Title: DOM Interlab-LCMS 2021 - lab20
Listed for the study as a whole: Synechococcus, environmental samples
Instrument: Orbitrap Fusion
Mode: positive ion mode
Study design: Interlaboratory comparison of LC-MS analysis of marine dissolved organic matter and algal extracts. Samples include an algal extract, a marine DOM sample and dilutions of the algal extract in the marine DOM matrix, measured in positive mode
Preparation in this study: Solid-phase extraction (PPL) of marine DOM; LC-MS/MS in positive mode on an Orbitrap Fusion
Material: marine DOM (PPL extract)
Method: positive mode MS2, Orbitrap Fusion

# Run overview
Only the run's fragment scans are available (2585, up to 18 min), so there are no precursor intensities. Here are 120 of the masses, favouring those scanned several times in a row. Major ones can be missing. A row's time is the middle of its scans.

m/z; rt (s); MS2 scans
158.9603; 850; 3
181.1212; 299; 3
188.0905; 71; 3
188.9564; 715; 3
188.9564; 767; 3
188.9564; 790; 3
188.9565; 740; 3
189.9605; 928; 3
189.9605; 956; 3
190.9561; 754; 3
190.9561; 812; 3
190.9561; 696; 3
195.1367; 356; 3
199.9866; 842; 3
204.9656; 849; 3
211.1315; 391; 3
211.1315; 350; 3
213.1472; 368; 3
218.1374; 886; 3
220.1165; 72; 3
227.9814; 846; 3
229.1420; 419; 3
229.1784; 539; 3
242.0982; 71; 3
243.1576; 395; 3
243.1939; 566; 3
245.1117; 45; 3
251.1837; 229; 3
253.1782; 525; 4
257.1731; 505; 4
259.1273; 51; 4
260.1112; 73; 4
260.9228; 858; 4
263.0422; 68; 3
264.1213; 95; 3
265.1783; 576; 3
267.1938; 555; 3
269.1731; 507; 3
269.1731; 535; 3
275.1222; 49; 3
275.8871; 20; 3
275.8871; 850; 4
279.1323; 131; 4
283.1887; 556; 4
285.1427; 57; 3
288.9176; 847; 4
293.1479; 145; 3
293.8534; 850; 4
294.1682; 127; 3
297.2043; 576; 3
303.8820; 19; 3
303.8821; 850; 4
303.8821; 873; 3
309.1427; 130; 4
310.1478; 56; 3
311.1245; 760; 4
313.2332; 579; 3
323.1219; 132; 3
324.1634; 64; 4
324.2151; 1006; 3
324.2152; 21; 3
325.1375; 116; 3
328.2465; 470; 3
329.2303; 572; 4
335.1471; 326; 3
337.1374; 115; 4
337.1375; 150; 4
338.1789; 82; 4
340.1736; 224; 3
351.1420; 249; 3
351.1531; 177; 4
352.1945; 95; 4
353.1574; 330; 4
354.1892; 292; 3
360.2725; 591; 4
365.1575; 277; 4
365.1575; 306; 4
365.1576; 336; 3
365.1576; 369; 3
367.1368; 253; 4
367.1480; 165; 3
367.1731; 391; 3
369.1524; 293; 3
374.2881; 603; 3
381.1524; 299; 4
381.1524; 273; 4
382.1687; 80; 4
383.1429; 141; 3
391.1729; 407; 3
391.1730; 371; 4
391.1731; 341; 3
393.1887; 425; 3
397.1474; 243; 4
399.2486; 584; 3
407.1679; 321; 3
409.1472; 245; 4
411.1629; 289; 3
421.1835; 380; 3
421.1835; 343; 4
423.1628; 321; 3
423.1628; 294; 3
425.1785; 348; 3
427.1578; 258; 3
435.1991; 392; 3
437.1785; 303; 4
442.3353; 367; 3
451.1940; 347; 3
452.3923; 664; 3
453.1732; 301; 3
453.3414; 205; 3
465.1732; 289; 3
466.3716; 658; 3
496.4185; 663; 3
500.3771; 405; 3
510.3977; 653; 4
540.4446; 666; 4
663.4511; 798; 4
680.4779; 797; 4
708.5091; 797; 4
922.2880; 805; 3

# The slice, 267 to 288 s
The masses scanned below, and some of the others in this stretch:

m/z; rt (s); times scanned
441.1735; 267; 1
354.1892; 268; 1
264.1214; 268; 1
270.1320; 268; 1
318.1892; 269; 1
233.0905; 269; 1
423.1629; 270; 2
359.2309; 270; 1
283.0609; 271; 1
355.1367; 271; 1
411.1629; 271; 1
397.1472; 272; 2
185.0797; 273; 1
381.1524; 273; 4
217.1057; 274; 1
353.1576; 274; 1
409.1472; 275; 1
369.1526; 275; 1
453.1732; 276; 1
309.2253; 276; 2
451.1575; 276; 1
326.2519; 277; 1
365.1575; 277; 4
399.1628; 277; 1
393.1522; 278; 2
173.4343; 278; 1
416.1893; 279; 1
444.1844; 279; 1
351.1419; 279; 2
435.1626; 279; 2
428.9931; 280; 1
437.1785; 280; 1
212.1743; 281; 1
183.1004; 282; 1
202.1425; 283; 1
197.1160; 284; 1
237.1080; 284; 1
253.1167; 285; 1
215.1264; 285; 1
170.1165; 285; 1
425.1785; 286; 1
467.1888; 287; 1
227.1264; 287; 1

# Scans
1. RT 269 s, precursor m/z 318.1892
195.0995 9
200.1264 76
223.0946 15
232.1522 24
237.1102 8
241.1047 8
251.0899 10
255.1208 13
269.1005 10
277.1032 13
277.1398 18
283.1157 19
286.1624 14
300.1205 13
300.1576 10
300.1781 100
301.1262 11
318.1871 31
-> Best ion formula, uncertain: C16H24N5O2+. The call may need more than this one scan.

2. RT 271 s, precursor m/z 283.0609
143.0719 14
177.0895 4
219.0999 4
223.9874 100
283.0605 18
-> Neutral losses: C3H9N to 223.9874. Tentative formulas, best first: C16H12ClN2O+, score 0.08. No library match.

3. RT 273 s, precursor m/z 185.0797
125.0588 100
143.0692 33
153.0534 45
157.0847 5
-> Ion formula C9H13O4+; adduct and structure open.
Assigned peaks: 125.0588 = C7H9O2+; 143.0692 = C7H11O3+; 153.0534 = C8H9O3+; 157.0847 = C8H13O3+

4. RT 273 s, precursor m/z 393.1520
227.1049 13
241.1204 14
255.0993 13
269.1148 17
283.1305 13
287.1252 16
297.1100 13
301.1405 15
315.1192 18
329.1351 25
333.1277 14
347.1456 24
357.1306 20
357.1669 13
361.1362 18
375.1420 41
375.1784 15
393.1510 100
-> Ion formula C20H25O8+; adduct and structure open.
Assigned peaks: 227.1049 = C15H15O2+; 241.1204 = C16H17O2+; 255.0993 = C16H15O3+; 269.1148 = C17H17O3+; 283.1305 = C18H19O3+; 287.1252 = C17H19O4+; 297.1100 = C18H17O4+; 301.1405 = C18H21O4+; 329.1351 = C19H21O5+; 347.1456 = C19H23O6+; 357.1306 = C20H21O6+; 375.1420 = C20H23O7+; 393.1510 = C20H25O8+ (precursor)

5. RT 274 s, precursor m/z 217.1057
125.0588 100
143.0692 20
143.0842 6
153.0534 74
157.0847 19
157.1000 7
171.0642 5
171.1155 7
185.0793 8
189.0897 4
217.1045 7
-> C10H17O5+; most likely C10H16O5 as [M+H]+. No structure assigned.
Possible structures for C10H16O5 [M+H]+ (probability): dimethyl 4-oxooctanedioate, COC(=O)CCCC(=O)CCC(=O)OC 0.06; dimethyl 3-acetylhexanedioate, COC(=O)CCC(CC(=O)OC)C(C)=O 0.04; something else 0.90
Assigned peaks: 125.0588 = C7H9O2+; 143.0692 = C7H11O3+; 153.0534 = C8H9O3+; 157.0847 = C8H13O3+; 171.0642 = C8H11O4+; 185.0793 = C9H13O4+; 217.1045 = C10H17O5+ (precursor)

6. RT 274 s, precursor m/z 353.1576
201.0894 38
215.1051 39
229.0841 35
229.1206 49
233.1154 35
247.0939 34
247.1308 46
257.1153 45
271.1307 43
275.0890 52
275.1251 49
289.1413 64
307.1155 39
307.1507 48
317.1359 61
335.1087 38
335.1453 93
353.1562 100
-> Ion formula C18H25O7+; adduct and structure open.
Assigned peaks: 201.0894 = C13H13O2+; 215.1051 = C14H15O2+; 229.1206 = C15H17O2+; 233.1154 = C14H17O3+; 247.0939 = C14H15O4+; 247.1308 = C15H19O3+; 257.1153 = C16H17O3+; 271.1307 = C17H19O3+; 275.0890 = C15H15O5+; 275.1251 = C16H19O4+; 289.1413 = C17H21O4+; 307.1155 = C16H19O6+; 307.1507 = C17H23O5+; 317.1359 = C18H21O5+; 335.1453 = C18H23O6+; 353.1562 = C18H25O7+ (precursor)

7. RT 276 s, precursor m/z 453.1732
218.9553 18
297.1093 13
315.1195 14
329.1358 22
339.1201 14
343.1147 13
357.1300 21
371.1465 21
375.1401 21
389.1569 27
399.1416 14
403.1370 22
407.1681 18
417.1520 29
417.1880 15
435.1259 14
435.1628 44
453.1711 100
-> C22H29O10+; most likely C22H28O10 as [M+H]+. No structure assigned.
Assigned peaks: 315.1195 = C18H19O5+; 329.1358 = C19H21O5+; 339.1201 = C20H19O5+; 343.1147 = C19H19O6+; 357.1300 = C20H21O6+; 371.1465 = C21H23O6+; 375.1401 = C20H23O7+; 389.1569 = C21H25O7+; 399.1416 = C22H23O7+; 407.1681 = C21H27O8+; 417.1520 = C22H25O8+; 435.1628 = C22H27O9+; 453.1711 = C22H29O10+ (precursor)

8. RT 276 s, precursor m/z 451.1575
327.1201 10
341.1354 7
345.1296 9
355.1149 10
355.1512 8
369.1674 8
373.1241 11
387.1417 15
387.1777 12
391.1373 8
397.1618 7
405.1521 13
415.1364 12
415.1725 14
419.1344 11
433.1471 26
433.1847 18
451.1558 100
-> Ion formula C22H27O10+; adduct and structure open.
Assigned peaks: 327.1201 = C19H19O5+; 341.1354 = C20H21O5+; 345.1296 = C19H21O6+; 355.1149 = C20H19O6+; 355.1512 = C21H23O5+; 373.1241 = C20H21O7+; 387.1417 = C21H23O7+; 405.1521 = C21H25O8+; 415.1364 = C22H23O8+; 433.1471 = C22H25O9+; 451.1558 = C22H27O10+ (precursor)

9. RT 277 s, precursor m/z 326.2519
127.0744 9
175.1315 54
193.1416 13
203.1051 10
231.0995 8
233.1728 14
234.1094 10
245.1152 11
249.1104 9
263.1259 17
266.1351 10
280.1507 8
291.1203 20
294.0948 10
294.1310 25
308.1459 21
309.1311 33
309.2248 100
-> C15H36NO6+; most likely C15H32O6 as [M+NH4]+. No structure assigned. Class: Organooxygen compounds.
Assigned peaks: 127.0744 = C7H11O2+; 175.1315 = C9H19O3+; 193.1416 = C9H21O4+; 233.1728 = C12H25O4+; 309.2248 = C15H33O6+

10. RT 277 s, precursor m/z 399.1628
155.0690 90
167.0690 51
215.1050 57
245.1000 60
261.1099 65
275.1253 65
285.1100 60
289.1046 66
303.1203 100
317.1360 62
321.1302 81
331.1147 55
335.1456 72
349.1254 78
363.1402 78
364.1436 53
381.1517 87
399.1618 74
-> Best ion formula, uncertain: C19H27O9+.
Assigned peaks: 155.0690 = C8H11O3+; 167.0690 = C9H11O3+; 215.1050 = C14H15O2+; 245.1000 = C11H17O6+; 261.1099 = C15H17O4+; 275.1253 = C16H19O4+; 285.1100 = C17H17O4+; 289.1046 = C16H17O5+; 303.1203 = C17H19O5+; 317.1360 = C18H21O5+; 321.1302 = C17H21O6+; 331.1147 = C18H19O6+; 335.1456 = C18H23O6+; 349.1254 = C18H21O7+; 363.1402 = C19H23O7+; 381.1517 = C19H25O8+; 399.1618 = C19H27O9+ (precursor)

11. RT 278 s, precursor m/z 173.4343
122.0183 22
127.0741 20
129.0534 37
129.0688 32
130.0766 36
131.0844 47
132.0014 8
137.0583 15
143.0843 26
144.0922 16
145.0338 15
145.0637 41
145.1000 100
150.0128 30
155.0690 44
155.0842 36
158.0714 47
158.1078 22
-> No confident formula. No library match.

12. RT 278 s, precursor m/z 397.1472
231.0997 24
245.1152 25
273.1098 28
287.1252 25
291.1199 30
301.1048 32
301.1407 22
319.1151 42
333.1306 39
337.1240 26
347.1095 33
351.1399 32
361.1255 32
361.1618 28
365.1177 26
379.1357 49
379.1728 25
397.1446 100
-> C19H25O9+; most likely C19H24O9 as [M+H]+. No structure assigned.
Assigned peaks: 231.0997 = C14H15O3+; 245.1152 = C15H17O3+; 273.1098 = C16H17O4+; 287.1252 = C17H19O4+; 291.1199 = C16H19O5+; 301.1048 = C17H17O5+; 301.1407 = C18H21O4+; 319.1151 = C17H19O6+; 333.1306 = C18H21O6+; 347.1095 = C18H19O7+; 361.1255 = C19H21O7+; 379.1357 = C19H23O8+; 397.1446 = C19H25O9+ (precursor)

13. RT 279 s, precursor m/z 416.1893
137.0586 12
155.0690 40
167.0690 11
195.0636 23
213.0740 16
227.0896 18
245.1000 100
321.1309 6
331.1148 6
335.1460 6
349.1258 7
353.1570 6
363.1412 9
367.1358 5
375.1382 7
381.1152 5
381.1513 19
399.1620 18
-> C19H30NO9+; most likely C19H26O9 as [M+NH4]+. No structure assigned.
Assigned peaks: 137.0586 = C8H9O2+; 155.0690 = C8H11O3+; 167.0690 = C9H11O3+; 195.0636 = C10H11O4+; 213.0740 = C10H13O5+; 227.0896 = C11H15O5+; 245.1000 = C11H17O6+; 321.1309 = C17H21O6+; 331.1148 = C18H19O6+; 335.1460 = C18H23O6+; 349.1258 = C18H21O7+; 353.1570 = C18H25O7+; 363.1412 = C19H23O7+; 367.1358 = C18H23O8+; 381.1513 = C19H25O8+; 399.1620 = C19H27O9+

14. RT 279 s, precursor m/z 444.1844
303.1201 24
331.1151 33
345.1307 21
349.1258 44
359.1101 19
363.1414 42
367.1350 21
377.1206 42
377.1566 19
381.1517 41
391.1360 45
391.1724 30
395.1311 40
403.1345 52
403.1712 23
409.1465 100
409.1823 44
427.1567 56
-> C20H30NO10+; most likely C20H26O10 as [M+NH4]+. No structure assigned.
Assigned peaks: 303.1201 = C17H19O5+; 331.1151 = C18H19O6+; 345.1307 = C19H21O6+; 349.1258 = C18H21O7+; 359.1101 = C19H19O7+; 363.1414 = C19H23O7+; 367.1350 = C18H23O8+; 377.1206 = C19H21O8+; 381.1517 = C19H25O8+; 391.1360 = C20H23O8+; 395.1311 = C19H23O9+; 409.1465 = C20H25O9+; 427.1567 = C20H27O10+

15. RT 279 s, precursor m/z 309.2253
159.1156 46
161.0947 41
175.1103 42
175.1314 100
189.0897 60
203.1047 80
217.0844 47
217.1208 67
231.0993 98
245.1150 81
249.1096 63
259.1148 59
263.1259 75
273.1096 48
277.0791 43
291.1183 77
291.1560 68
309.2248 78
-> Comes out with scan 9, and the two masses fit one molecule, C15H32O6, as [M+NH4]+ there and [M+H]+ here. The ion is then C15H33O6+.

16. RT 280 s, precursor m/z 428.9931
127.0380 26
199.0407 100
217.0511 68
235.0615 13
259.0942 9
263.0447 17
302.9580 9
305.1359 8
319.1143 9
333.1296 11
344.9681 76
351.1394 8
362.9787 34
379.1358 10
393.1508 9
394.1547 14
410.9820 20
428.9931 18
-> Neutral losses: H2O to 410.9820. Small ions: 127.0380 C6H7O3+. No confident formula. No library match.

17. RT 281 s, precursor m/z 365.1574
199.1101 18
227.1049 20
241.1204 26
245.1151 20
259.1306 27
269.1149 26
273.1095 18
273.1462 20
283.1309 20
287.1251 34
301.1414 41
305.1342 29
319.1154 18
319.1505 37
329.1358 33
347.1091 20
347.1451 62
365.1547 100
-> C19H25O7+; most likely C19H24O7 as [M+H]+. No structure assigned.
Assigned peaks: 199.1101 = C14H15O+; 227.1049 = C15H15O2+; 241.1204 = C16H17O2+; 245.1151 = C15H17O3+; 259.1306 = C16H19O3+; 269.1149 = C17H17O3+; 273.1095 = C16H17O4+; 273.1462 = C17H21O3+; 283.1309 = C18H19O3+; 287.1251 = C17H19O4+; 301.1414 = C18H21O4+; 319.1154 = C17H19O6+; 329.1358 = C19H21O5+; 365.1547 = C19H25O7+ (precursor)

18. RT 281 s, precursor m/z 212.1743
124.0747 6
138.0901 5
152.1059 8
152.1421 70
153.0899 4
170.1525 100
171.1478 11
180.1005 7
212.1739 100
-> C11H22N3O+; most likely C11H21N3O as [M+H]+. No structure assigned.
Assigned peaks: 124.0747 = C7H10NO+; 138.0901 = C8H12NO+; 152.1059 = C9H14NO+; 152.1421 = C10H18N+; 170.1525 = C10H20NO+; 171.1478 = C9H19N2O+; 212.1739 = C11H22N3O+ (precursor)

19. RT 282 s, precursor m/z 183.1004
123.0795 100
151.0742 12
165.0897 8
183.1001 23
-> Ion formula C10H15O3+; adduct and structure open.
Assigned peaks: 123.0795 = C8H11O+; 151.0742 = C9H11O2+; 165.0897 = C10H13O2+; 183.1001 = C10H15O3+ (precursor)

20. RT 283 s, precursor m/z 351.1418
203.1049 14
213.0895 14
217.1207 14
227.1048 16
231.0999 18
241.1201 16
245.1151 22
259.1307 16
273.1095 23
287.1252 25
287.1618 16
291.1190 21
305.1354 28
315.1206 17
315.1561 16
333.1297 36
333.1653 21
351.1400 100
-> Ion formula C18H23O7+; adduct and structure open.
Assigned peaks: 203.1049 = C13H15O2+; 213.0895 = C14H13O2+; 217.1207 = C14H17O2+; 227.1048 = C15H15O2+; 231.0999 = C14H15O3+; 241.1201 = C16H17O2+; 245.1151 = C15H17O3+; 259.1307 = C16H19O3+; 273.1095 = C16H17O4+; 287.1252 = C17H19O4+; 305.1354 = C17H21O5+; 315.1206 = C18H19O5+; 333.1297 = C18H21O6+; 351.1400 = C18H23O7+ (precursor)

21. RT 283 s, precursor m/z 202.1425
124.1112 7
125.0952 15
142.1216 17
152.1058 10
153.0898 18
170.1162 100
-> Ion formula C10H20NO3+; adduct and structure open.
Assigned peaks: 124.1112 = C8H14N+; 125.0952 = C8H13O+; 142.1216 = C8H16NO+; 152.1058 = C9H14NO+; 153.0898 = C9H13O2+; 170.1162 = C9H16NO2+

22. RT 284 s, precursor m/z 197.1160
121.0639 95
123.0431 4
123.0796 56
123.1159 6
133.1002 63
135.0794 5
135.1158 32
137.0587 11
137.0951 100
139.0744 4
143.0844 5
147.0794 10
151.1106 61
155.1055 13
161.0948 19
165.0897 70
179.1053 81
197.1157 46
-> Ion formula C11H17O3+; adduct and structure open.
Assigned peaks: 121.0639 = C8H9O+; 123.0431 = C7H7O2+; 123.0796 = C8H11O+; 123.1159 = C9H15+; 133.1002 = C10H13+; 135.0794 = C9H11O+; 135.1158 = C10H15+; 137.0587 = C8H9O2+; 137.0951 = C9H13O+; 139.0744 = C8H11O2+; 143.0844 = C11H11+; 147.0794 = C10H11O+; 151.1106 = C10H15O+; 155.1055 = C9H15O2+; 161.0948 = C11H13O+; 165.0897 = C10H13O2+; 179.1053 = C11H15O2+; 197.1157 = C11H17O3+ (precursor)

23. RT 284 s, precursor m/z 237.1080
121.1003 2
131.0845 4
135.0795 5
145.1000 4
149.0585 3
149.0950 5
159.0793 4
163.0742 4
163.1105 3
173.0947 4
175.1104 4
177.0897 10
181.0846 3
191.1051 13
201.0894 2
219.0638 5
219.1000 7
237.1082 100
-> C11H18NaO4+; most likely C11H18O4 as [M+Na]+. No structure assigned. This ion alone may not settle the call.
Assigned peaks: 121.1003 = C9H13+; 131.0845 = C10H11+; 135.0795 = C9H11O+; 145.1000 = C11H13+; 149.0585 = C9H9O2+; 149.0950 = C10H13O+; 159.0793 = C11H11O+; 163.0742 = C10H11O2+; 163.1105 = C11H15O+; 177.0897 = C11H13O2+; 181.0846 = C10H13O3+; 237.1082 = C11H18NaO4+ (precursor)

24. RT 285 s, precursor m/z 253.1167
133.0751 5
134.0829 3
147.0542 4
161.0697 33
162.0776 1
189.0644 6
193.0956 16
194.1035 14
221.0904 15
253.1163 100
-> C12H17N2O4+; most likely C12H16N2O4 as [M+H]+. No structure assigned.
Possible structures for C12H16N2O4 [M+H]+ (probability): methyl 3-[5-(3-methoxy-3-oxopropyl)pyrazin-2-yl]propanoate, COC(=O)CCc1cnc(CCC(=O)OC)cn1 0.11; something else 0.89
Assigned peaks: 133.0751 = C8H9N2+; 147.0542 = C8H7N2O+; 161.0697 = C9H9N2O+; 189.0644 = C10H9N2O2+; 193.0956 = C10H13N2O2+; 194.1035 = C10H14N2O2+•; 221.0904 = C11H13N2O3+; 253.1163 = C12H17N2O4+ (precursor)

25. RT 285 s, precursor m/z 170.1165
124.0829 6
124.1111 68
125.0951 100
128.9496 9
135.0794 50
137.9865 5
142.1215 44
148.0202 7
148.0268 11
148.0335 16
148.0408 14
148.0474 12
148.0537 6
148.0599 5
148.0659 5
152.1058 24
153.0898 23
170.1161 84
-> Ion formula C9H16NO2+; adduct and structure open.
Assigned peaks: 124.1111 = C8H14N+; 125.0951 = C8H13O+; 135.0794 = C9H11O+; 142.1215 = C8H16NO+; 152.1058 = C9H14NO+; 153.0898 = C9H13O2+; 170.1161 = C9H16NO2+ (precursor)

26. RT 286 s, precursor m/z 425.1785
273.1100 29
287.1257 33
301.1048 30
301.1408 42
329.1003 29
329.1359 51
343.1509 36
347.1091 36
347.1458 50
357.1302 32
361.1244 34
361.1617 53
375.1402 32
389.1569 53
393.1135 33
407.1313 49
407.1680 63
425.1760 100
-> C21H29O9+; most likely C21H28O9 as [M+H]+. No structure assigned.
Assigned peaks: 273.1100 = C16H17O4+; 287.1257 = C17H19O4+; 301.1408 = C18H21O4+; 329.1003 = C18H17O6+; 329.1359 = C19H21O5+; 343.1509 = C20H23O5+; 347.1091 = C18H19O7+; 347.1458 = C19H23O6+; 357.1302 = C20H21O6+; 361.1244 = C19H21O7+; 361.1617 = C20H25O6+; 375.1402 = C20H23O7+; 389.1569 = C21H25O7+; 407.1680 = C21H27O8+; 425.1760 = C21H29O9+ (precursor)

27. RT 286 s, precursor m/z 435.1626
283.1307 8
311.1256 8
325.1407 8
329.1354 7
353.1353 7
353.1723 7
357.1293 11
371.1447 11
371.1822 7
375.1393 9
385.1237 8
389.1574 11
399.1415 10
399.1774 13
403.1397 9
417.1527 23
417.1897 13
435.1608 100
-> Elutes with scan 7, and together they fit one molecule, C22H28O10, as [M+H]+ there and [M+H-H2O]+ here. So this ion is probably C22H27O9+.

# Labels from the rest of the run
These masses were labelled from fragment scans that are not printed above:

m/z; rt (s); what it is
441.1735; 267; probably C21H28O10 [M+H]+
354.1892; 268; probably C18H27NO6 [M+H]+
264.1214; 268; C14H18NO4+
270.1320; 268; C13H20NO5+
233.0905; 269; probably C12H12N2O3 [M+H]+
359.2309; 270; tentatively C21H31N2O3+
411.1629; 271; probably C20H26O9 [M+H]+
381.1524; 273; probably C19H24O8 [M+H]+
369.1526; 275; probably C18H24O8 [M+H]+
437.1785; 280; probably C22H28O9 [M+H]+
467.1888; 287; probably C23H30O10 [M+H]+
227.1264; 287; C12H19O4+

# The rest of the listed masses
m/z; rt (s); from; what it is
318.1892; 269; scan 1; tentatively C16H24N5O2+
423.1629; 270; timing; probably [M+H-H2O]+ of the molecule that gives 441.1735 (C21H28O10)
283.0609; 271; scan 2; unassigned
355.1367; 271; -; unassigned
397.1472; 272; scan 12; probably C19H24O9 [M+H]+
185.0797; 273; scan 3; C9H13O4+
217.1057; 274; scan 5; probably C10H16O5 [M+H]+
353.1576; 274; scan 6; C18H25O7+
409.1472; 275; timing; probably [M+H-H2O]+ of the molecule that gives 444.1844 (C20H26O10)
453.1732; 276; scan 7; probably C22H28O10 [M+H]+
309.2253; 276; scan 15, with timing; probably [M+H]+ of the molecule that gives 326.2519 (C15H32O6)
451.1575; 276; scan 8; C22H27O10+
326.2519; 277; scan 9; probably C15H32O6 [M+NH4]+
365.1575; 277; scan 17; probably C19H24O7 [M+H]+
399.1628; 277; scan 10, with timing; probably [M+H]+ of the molecule that gives 416.1893 (C19H26O9)
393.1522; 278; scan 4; C20H25O8+
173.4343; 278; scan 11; unassigned
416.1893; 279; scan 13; probably C19H26O9 [M+NH4]+
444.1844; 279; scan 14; probably C20H26O10 [M+NH4]+
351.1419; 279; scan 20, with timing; probably [M+H-H2O]+ of the molecule that gives 369.1526 (C18H24O8)
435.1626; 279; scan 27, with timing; probably [M+H-H2O]+ of the molecule that gives 453.1732 (C22H28O10)
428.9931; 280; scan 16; unassigned
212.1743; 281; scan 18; probably C11H21N3O [M+H]+
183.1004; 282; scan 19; C10H15O3+
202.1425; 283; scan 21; C10H20NO3+
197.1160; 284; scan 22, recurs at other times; C11H17O3+ (perhaps background, or a peak's tail)
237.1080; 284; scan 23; probably C11H18O4 [M+Na]+
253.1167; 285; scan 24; probably C12H16N2O4 [M+H]+
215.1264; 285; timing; probably [M+H]+ of the molecule that gives 237.1080 (C11H18O4)
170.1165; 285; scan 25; C9H16NO2+
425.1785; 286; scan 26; probably C21H28O9 [M+H]+

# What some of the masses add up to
- At 267 s, 2 masses probably come from one molecule, C21H28O10: 441.1735 [M+H]+ and 423.1629 [M+H-H2O]+.
- At 275 s, 2 masses probably come from one molecule, C18H24O8: 369.1526 [M+H]+ and 351.1419 [M+H-H2O]+.
- At 276 s, 2 masses probably come from one molecule, C22H28O10: 453.1732 [M+H]+ and 435.1626 [M+H-H2O]+.
- At 277 s, 2 masses probably come from one molecule, C15H32O6: 326.2519 [M+NH4]+ and 309.2253 [M+H]+.
- At 279 s, 2 masses probably come from one molecule, C19H26O9: 416.1893 [M+NH4]+ and 399.1628 [M+H]+.
- At 279 s, 2 masses probably come from one molecule, C20H26O10: 444.1844 [M+NH4]+ and 409.1472 [M+H-H2O]+.
- At 284 s, 2 masses probably come from one molecule, C11H18O4: 237.1080 [M+Na]+ and 215.1264 [M+H]+.